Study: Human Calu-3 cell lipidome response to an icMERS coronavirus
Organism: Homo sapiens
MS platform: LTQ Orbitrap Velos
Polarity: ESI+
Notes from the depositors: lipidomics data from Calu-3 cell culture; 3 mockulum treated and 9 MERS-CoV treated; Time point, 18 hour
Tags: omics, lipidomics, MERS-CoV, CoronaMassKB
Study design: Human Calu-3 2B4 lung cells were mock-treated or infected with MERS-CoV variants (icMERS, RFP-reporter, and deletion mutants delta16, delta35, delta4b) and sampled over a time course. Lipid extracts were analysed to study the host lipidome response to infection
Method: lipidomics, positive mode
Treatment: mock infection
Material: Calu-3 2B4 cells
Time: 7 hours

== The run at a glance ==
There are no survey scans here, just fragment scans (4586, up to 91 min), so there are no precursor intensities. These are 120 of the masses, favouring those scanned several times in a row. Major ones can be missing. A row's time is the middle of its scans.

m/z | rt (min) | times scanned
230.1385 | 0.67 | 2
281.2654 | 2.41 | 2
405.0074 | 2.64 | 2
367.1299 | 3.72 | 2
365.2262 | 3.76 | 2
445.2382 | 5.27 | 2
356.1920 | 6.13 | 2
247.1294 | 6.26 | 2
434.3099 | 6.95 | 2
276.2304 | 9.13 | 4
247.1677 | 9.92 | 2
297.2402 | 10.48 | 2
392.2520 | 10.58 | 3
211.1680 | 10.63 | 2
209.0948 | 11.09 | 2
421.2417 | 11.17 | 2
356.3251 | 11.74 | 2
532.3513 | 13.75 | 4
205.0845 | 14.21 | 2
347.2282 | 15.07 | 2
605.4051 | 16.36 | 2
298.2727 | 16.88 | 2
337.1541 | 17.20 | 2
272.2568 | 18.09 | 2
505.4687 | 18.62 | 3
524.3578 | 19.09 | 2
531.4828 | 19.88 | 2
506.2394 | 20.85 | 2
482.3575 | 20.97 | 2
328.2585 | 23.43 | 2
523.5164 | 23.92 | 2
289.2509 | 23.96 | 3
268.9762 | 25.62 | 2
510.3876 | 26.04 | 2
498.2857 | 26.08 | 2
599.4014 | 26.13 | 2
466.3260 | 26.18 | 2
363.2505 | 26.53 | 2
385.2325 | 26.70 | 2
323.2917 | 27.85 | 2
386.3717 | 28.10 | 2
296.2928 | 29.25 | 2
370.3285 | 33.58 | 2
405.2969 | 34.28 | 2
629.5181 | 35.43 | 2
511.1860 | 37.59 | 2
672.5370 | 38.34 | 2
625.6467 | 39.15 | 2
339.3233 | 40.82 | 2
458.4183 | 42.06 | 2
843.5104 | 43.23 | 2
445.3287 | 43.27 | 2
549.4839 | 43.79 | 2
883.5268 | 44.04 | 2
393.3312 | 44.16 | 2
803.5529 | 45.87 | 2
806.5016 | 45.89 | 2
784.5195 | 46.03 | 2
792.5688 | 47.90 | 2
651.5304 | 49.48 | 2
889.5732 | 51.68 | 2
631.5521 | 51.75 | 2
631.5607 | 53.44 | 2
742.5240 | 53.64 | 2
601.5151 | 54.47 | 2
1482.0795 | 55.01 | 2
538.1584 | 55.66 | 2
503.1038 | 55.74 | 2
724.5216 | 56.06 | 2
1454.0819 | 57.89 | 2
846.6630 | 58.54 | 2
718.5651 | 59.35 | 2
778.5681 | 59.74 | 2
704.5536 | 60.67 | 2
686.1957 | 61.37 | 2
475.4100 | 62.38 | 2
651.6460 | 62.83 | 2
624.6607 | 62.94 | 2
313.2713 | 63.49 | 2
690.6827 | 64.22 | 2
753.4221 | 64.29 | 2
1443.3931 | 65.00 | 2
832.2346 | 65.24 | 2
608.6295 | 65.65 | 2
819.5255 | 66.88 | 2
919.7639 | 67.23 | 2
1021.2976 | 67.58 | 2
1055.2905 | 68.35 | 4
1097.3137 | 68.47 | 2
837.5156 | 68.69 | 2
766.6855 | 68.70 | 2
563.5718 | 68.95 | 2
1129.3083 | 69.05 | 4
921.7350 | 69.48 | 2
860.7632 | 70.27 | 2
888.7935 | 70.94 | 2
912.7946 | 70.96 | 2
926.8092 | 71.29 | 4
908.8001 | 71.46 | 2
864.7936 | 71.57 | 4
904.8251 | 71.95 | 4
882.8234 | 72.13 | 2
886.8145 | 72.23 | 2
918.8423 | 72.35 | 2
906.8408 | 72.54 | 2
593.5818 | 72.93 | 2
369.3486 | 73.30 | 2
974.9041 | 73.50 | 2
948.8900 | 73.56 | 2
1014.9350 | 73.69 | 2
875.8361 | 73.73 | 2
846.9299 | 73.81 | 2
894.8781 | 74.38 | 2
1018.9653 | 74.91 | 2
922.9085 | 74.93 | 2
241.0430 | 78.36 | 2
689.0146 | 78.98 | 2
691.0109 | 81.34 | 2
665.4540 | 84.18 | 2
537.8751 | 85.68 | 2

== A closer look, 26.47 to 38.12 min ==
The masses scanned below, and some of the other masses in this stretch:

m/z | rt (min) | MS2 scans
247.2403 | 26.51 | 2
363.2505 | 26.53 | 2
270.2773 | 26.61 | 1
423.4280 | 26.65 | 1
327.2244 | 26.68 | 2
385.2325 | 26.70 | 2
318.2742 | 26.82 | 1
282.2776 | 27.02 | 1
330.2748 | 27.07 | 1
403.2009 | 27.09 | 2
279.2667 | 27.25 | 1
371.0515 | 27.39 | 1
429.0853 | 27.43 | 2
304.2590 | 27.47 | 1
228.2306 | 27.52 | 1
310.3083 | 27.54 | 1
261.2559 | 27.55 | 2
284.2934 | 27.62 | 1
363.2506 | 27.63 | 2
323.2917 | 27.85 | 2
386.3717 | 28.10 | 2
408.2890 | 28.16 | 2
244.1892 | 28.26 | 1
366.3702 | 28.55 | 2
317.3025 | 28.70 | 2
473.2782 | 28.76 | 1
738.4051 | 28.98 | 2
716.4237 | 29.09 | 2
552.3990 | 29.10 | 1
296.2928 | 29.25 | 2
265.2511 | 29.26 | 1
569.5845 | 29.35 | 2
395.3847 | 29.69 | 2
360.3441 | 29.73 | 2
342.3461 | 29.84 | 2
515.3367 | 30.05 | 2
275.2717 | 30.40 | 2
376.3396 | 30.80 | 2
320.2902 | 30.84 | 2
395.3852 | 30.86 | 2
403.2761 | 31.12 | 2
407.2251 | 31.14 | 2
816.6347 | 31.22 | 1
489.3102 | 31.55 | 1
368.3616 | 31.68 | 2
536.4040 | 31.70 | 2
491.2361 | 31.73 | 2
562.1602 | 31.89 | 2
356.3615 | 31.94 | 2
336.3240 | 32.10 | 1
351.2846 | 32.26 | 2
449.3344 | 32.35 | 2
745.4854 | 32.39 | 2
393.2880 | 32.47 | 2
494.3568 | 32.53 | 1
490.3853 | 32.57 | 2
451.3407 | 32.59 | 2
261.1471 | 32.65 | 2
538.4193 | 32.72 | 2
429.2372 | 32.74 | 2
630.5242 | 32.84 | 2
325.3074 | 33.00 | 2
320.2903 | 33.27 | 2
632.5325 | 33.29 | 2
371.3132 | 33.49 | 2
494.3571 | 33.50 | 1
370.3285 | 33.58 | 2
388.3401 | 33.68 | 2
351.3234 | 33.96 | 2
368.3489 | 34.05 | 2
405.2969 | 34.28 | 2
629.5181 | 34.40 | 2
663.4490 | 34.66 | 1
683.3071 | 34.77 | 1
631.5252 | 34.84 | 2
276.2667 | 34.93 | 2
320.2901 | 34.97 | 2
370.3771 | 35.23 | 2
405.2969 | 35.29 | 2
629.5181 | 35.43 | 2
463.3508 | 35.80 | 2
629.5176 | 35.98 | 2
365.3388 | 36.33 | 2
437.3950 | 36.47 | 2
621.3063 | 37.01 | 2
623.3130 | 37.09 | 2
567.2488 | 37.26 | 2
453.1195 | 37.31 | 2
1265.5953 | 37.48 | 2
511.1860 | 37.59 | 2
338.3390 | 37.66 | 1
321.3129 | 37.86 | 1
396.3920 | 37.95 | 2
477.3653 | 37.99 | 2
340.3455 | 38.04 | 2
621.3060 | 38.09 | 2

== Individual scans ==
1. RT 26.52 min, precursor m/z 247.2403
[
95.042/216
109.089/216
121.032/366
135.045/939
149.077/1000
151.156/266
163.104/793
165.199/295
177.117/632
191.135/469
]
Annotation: The ion is C18H31+. A better scan would help confirm this. Much of the strong signal is not assigned to this ion.

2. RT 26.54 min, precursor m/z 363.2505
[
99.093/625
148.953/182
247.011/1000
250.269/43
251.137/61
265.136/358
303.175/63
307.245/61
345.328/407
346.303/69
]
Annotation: The ion is C22H35O4+. A better scan would help confirm this. Much of the strong signal is not assigned to this ion.

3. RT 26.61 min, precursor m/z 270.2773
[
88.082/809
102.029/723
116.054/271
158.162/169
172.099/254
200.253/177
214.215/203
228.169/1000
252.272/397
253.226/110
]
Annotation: Ion formula probably C17H36NO+.

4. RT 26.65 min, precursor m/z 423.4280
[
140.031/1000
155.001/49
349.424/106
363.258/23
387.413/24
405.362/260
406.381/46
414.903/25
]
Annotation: Ion formula probably C27H55N2O+. A better scan would help confirm this. Much of the strong signal is not assigned to this ion.

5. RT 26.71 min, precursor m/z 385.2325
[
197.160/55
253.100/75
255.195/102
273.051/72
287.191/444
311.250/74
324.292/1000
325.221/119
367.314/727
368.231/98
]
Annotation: The ion is C22H34NaO4+. A better scan would help confirm this.

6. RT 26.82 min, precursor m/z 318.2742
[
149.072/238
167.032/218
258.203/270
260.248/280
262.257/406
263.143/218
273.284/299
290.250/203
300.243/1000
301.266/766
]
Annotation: The ion is C19H37NNaO+. This ion alone may not settle the call. Much of the strong signal is not assigned to this ion.

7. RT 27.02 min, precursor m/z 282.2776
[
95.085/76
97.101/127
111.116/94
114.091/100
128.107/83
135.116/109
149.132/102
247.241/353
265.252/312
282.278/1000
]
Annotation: Tentatively the lipid FA 18:1 amide (C18H35NO, [M+H]+).
Fragment ions: 282.278 C18H36NO+ precursor; 265.252 C18H33O+ (loss of NH3); 247.241 C18H31+ (loss of H2O + NH3); 149.132 C11H17+; 135.116 C10H15+; 128.107 C7H14NO+; 114.091 C6H12NO+; 111.116 C8H15+; 97.101 C7H13+; 95.085 C7H11+

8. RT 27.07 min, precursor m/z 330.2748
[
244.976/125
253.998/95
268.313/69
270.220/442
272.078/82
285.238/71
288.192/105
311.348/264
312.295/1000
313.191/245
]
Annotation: The ion is C20H37NNaO+. This ion alone may not settle the call.

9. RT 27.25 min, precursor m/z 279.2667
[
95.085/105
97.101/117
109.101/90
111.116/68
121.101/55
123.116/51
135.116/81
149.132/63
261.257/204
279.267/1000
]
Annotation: Tentatively the lipid FA 19:1 (C19H36O2, [M+H-H2O]+).
Fragment ions: 279.267 C19H35O+ precursor; 261.257 C19H33+ (loss of H2O); 149.132 C11H17+; 135.116 C10H15+; 123.116 C9H15+; 121.101 C9H13+; 111.116 C8H15+; 109.101 C8H13+; 97.101 C7H13+; 95.085 C7H11+

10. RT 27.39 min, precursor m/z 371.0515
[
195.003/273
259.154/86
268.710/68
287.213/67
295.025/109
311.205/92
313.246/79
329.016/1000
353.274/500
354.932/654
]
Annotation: Likely metal adduct ion. A better scan would help confirm this.

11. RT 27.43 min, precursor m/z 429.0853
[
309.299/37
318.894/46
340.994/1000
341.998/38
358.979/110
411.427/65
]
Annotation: Likely siloxane background ion. A better scan would help confirm this.

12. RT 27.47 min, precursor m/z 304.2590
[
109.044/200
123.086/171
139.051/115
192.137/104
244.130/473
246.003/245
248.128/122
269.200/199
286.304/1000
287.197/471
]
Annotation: The ion is C18H35NNaO+. This ion alone may not settle the call. Much of the strong signal is not assigned to this ion.

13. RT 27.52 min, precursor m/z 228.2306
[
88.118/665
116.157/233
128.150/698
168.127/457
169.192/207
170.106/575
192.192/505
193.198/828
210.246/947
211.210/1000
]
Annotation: Ion formula probably C14H30NO+. Much of the strong signal is not assigned to this ion.

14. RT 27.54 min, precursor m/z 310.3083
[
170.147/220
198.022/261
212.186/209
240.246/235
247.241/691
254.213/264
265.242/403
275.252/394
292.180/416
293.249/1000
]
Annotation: Ion formula probably C20H40NO+. Much of the strong signal is not assigned to this ion.

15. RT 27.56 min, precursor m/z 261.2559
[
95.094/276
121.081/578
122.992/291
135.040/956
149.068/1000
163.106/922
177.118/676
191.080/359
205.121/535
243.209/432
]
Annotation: The ion is C19H33+. A better scan would help confirm this. Much of the strong signal is not assigned to this ion.

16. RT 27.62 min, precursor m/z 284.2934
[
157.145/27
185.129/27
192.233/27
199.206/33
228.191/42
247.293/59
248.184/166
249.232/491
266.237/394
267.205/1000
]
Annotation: Ion formula probably C18H38NO+. Much of the strong signal is not assigned to this ion.

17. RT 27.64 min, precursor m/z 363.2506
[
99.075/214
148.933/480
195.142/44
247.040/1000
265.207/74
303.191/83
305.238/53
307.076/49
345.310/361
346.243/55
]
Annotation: The ion is C22H35O4+. A better scan would help confirm this. Much of the strong signal is not assigned to this ion.

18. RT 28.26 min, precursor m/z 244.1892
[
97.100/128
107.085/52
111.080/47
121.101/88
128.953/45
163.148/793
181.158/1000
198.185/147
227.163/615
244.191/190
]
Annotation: The ion is C13H26NO3+.
Fragment ions: 244.191 C13H26NO3+ precursor; 227.163 C13H23O3+ (loss of NH3); 198.185 C12H24NO+ (loss of CH2O2); 181.158 C12H21O+ (loss of CH5NO2); 163.148 C12H19+; 121.101 C9H13+; 111.080 C7H11O+; 107.085 C8H11+; 97.100 C7H13+

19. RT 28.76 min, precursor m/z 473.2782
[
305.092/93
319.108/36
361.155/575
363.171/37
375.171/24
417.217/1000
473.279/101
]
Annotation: C28H42O4P+; most likely C28H41O4P as [M+H]+. No structure assigned.
Chance of each structure for C28H41O4P [M+H]+: CC(C)(C)c1cc2c(c(C(C)(C)C)c1)OP(=O)(O)Oc1c-2cc(C(C)(C)C)cc1C(C)(C)C: 0.49; CCCc1cc2c(c(C(C)(C)C)c1)OP(=O)(O)Oc1c(cc(CCC)cc1C(C)(C)C)CC2: 0.03; something else: 0.48
Fragment ions: 473.279 C28H42O4P+ precursor; 417.217 C24H34O4P+ (loss of C4H8); 361.155 C20H26O4P+; 305.092 C16H18O4P+

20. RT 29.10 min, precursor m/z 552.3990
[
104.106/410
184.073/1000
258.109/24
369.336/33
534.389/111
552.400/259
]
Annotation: Level 3: LPC 20:0 | C28H58NO7P | [M+H]+.
Fragment ions: 552.400 C28H59NO7P+ precursor; 534.389 C28H57NO6P+ (loss of H2O); 184.073 C5H15NO4P+; 104.106 C5H14NO+

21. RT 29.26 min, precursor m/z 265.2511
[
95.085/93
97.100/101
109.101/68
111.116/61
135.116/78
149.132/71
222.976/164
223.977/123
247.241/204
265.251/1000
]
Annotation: The ion is C18H33O+.
Fragment ions: 265.251 C18H33O+ precursor; 247.241 C18H31+ (loss of H2O); 149.132 C11H17+; 135.116 C10H15+; 111.116 C8H15+; 109.101 C8H13+; 97.100 C7H13+; 95.085 C7H11+

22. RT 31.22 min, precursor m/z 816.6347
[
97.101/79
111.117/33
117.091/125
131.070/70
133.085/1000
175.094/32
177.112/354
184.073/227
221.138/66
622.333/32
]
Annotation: C42H90NO13+; most likely C42H86O13 as [M+NH4]+. No structure assigned.
Chance of each structure for C42H86O13 [M+NH4]+: CCCCCCCCCCCCCCCCCCOCCOCCOCCOCCOCCOCCOCCOCCOCCOCCOCCOCCO: 0.49; something else: 0.51
Fragment ions: 221.138 C10H21O5+; 177.112 C8H17O4+; 133.085 C6H13O3+; 131.070 C6H11O3+; 117.091 C6H13O2+; 97.101 C7H13+

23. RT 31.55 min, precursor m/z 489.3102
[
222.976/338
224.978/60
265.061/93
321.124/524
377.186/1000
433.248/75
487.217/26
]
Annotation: C29H46O4P+; most likely C29H45O4P as [M+H]+. No structure assigned.
Fragment ions: 433.248 C25H38O4P+ (loss of C4H8); 377.186 C21H30O4P+; 321.124 C17H22O4P+; 265.061 C13H14O4P+

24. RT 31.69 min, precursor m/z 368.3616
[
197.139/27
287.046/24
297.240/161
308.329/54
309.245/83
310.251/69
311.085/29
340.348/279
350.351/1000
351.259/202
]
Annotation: Formula candidates: C22H46N3O+, score 0.20.

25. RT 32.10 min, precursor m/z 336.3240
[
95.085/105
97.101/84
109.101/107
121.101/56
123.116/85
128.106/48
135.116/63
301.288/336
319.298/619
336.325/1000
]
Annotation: The ion is C22H42NO+.
Fragment ions: 336.325 C22H42NO+ precursor; 319.298 C22H39O+ (loss of NH3); 301.288 C22H37+ (loss of H2O + NH3); 135.116 C10H15+; 128.106 C7H14NO+; 123.116 C9H15+; 121.101 C9H13+; 109.101 C8H13+; 97.101 C7H13+; 95.085 C7H11+

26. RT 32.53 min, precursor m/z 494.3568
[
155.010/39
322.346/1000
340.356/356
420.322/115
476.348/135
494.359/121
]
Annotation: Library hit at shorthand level: LPE O-20:1 | C25H52NO6P | [M+H]+.
Fragment ions: 494.359 C25H53NO6P+ precursor; 476.348 C25H51NO5P+ (loss of H2O); 322.346 C22H44N+; 155.010 C3H8O5P+

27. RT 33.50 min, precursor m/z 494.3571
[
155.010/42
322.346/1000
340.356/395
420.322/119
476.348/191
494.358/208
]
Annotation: C25H52NO6P, seen as [M+H]+: LPE O-20:1.
Fragment ions: 494.358 C25H53NO6P+ precursor; 476.348 C25H51NO5P+ (loss of H2O); 322.346 C22H44N+; 155.010 C3H8O5P+

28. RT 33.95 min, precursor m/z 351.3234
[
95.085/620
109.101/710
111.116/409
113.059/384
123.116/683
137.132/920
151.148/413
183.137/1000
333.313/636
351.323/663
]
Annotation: The ion is C23H43O2+.
Fragment ions: 351.323 C23H43O2+ precursor; 333.313 C23H41O+ (loss of H2O); 183.137 C11H19O2+; 151.148 C11H19+; 137.132 C10H17+; 123.116 C9H15+; 113.059 C6H9O2+; 111.116 C8H15+; 109.101 C8H13+; 95.085 C7H11+

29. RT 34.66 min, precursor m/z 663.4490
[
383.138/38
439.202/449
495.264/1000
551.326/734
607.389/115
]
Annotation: Neutral formula C42H63O4P ([M+H]+); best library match Tris(2,4-di-tert-butylphenyl)phosphate, SMILES CC(C)(C)c1ccc(OP(=O)(Oc2ccc(C(C)(C)C)cc2C(C)(C)C)Oc2ccc(C(C)(C)C)cc2C(C)(C)C)c(C(C)(C)C)c1.
Fragment ions: 607.389 C38H56O4P+ (loss of C4H8); 551.326 C34H48O4P+; 495.264 C30H40O4P+; 439.202 C26H32O4P+; 383.138 C22H24O4P+

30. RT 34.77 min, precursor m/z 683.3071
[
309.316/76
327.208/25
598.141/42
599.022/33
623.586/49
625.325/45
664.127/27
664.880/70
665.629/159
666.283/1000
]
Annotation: Precursor loses NH3 to 666.283.

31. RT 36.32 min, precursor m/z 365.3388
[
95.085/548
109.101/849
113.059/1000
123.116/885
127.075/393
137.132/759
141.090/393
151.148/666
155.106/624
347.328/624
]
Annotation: The ion is C24H45O2+.
Fragment ions: 347.328 C24H43O+ (loss of H2O); 155.106 C9H15O2+; 151.148 C11H19+; 141.090 C8H13O2+; 137.132 C10H17+; 127.075 C7H11O2+; 123.116 C9H15+; 113.059 C6H9O2+; 109.101 C8H13+; 95.085 C7H11+

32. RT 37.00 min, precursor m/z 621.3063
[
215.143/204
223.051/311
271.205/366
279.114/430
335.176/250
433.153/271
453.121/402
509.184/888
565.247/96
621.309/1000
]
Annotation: C33H51O7P2+; most likely C33H50O7P2 as [M+H]+. No structure assigned.
Fragment ions: 621.309 C33H51O7P2+ precursor; 565.247 C29H43O7P2+ (loss of C4H8); 509.184 C25H35O7P2+; 453.121 C21H27O7P2+; 433.153 C19H31O7P2+; 335.176 C19H28O3P+; 279.114 C15H20O3P+; 271.205 C19H27O+; 223.051 C11H12O3P+; 215.143 C15H19O+

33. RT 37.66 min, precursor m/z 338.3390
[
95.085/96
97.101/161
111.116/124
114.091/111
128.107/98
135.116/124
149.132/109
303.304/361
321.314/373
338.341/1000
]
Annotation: FA 22:1 amide, C22H43NO, [M+H]+ (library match). Double-bond position and branching are not determined.
Fragment ions: 338.341 C22H44NO+ precursor; 321.314 C22H41O+ (loss of NH3); 303.304 C22H39+ (loss of H2O + NH3); 149.132 C11H17+; 135.116 C10H15+; 128.107 C7H14NO+; 114.091 C6H12NO+; 111.116 C8H15+; 97.101 C7H13+

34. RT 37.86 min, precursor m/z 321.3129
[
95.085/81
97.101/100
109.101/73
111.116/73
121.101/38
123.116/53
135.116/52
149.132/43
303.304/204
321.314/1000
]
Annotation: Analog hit: Lactobacillic acid | CCCCCCC1CC1CCCCCCCCCC(=O)O | [M+H-H2O]+ | delta +42.0470 | +C3H6. (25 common, 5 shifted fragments) That gives C22H41O+.
Fragment ions: 321.314 C22H41O+ precursor; 303.304 C22H39+ (loss of H2O); 149.132 C11H17+; 135.116 C10H15+; 123.116 C9H15+; 121.101 C9H13+; 111.116 C8H15+; 109.101 C8H13+; 97.101 C7H13+; 95.085 C7H11+

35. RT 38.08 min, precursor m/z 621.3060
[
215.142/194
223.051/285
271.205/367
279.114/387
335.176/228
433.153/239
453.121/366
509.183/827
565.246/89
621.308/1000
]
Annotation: C33H51O7P2+; most likely C33H50O7P2 as [M+H]+. No structure assigned.
Fragment ions: 621.308 C33H51O7P2+ precursor; 565.246 C29H43O7P2+ (loss of C4H8); 509.183 C25H35O7P2+; 453.121 C21H27O7P2+; 433.153 C19H31O7P2+; 335.176 C19H28O3P+; 279.114 C15H20O3P+; 271.205 C19H27O+; 223.051 C11H12O3P+; 215.142 C15H19O+

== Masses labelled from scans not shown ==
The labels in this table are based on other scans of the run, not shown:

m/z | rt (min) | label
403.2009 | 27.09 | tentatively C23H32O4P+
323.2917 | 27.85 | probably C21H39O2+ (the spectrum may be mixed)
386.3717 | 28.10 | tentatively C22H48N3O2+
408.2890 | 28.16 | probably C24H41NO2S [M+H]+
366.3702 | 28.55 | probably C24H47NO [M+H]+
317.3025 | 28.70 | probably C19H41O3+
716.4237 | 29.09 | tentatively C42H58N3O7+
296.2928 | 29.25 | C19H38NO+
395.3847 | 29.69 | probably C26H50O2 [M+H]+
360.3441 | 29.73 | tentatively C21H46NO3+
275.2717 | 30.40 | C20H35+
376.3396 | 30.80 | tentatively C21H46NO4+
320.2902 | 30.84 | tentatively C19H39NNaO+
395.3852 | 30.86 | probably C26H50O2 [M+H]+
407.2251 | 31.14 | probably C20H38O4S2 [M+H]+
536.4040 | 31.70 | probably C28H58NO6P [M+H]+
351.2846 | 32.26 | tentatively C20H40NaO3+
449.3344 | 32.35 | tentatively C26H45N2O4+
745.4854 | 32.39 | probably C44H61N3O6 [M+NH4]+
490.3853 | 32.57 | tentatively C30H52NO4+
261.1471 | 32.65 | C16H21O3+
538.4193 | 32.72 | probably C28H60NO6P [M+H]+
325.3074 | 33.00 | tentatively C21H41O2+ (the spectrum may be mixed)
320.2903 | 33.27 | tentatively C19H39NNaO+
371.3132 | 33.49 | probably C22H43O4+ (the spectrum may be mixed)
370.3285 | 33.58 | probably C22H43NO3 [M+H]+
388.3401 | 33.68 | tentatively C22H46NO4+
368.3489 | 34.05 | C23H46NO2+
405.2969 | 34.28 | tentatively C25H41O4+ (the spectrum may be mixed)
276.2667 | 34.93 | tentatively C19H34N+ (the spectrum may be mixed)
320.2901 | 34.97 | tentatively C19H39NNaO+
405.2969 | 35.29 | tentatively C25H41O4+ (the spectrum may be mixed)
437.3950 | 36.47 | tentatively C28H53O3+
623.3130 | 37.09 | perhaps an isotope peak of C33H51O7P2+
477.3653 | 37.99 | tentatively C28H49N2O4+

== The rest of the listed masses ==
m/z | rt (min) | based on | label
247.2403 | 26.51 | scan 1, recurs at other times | probably C18H31+ (the spectrum may be mixed) (perhaps background, or a peak's tail)
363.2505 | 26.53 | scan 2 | probably C22H35O4+ (the spectrum may be mixed)
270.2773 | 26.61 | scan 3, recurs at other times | tentatively C17H36NO+ (perhaps background, or a peak's tail)
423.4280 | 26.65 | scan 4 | tentatively C27H55N2O+ (the spectrum may be mixed)
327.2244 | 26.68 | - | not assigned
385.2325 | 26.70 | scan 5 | probably C22H34NaO4+
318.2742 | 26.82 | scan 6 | probably C19H37NNaO+ (the spectrum may be mixed)
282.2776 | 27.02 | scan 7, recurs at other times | tentatively FA 18:1 amide, C18H35NO [M+H]+, usually a lab contaminant (perhaps background, or a peak's tail)
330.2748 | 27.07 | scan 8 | probably C20H37NNaO+
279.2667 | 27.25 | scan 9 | tentatively FA 19:1, C19H36O2 [M+H-H2O]+
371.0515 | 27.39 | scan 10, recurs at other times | probably a metal adduct ion (perhaps background, or a peak's tail)
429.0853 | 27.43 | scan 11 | probably a siloxane background ion
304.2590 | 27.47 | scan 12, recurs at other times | probably C18H35NNaO+ (the spectrum may be mixed) (perhaps background, or a peak's tail)
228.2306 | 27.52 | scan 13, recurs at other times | tentatively C14H30NO+ (the spectrum may be mixed) (perhaps background, or a peak's tail)
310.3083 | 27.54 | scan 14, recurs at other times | tentatively C20H40NO+ (the spectrum may be mixed) (perhaps background, or a peak's tail)
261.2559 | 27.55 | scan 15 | probably C19H33+ (the spectrum may be mixed)
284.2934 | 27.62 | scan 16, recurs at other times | tentatively C18H38NO+ (the spectrum may be mixed) (perhaps background, or a peak's tail)
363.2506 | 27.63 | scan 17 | probably C22H35O4+ (the spectrum may be mixed)
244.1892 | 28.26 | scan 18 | C13H26NO3+
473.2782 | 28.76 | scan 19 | probably C28H41O4P [M+H]+
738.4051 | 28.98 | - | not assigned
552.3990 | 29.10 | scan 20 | LPC 20:0, C28H58NO7P [M+H]+
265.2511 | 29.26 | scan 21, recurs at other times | C18H33O+ (perhaps background, or a peak's tail)
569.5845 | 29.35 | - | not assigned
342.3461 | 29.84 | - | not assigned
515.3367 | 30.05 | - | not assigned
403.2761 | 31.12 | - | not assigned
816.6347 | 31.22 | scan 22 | probably C42H86O13 [M+NH4]+
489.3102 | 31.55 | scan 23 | probably C29H45O4P [M+H]+
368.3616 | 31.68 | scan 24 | not assigned
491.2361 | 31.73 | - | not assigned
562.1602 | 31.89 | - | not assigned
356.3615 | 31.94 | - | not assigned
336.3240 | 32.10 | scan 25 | C22H42NO+
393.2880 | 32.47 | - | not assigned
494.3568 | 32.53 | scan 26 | putatively LPE O-20:1, C25H52NO6P [M+H]+
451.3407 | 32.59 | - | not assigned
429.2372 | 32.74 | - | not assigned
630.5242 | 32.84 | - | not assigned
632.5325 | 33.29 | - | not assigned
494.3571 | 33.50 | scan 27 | putatively LPE O-20:1, C25H52NO6P [M+H]+
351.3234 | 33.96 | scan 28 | C23H43O2+
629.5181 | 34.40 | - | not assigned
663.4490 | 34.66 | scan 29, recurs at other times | putatively Tris(2,4-di-tert-butylphenyl)phosphate, C42H63O4P [M+H]+, usually a lab contaminant (perhaps background, or a peak's tail)
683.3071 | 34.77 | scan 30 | not assigned
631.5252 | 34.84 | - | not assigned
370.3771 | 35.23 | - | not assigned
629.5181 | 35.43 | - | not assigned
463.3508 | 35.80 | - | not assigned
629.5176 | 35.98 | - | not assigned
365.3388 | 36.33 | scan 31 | C24H45O2+
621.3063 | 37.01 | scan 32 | probably C33H50O7P2 [M+H]+
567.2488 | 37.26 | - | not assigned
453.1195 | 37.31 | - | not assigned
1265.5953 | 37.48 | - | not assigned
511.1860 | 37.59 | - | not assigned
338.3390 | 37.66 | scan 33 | putatively FA 22:1 amide, C22H43NO [M+H]+, usually a lab contaminant
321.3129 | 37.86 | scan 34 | C22H41O+
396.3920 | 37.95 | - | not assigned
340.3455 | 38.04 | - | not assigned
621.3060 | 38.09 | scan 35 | probably C33H50O7P2 [M+H]+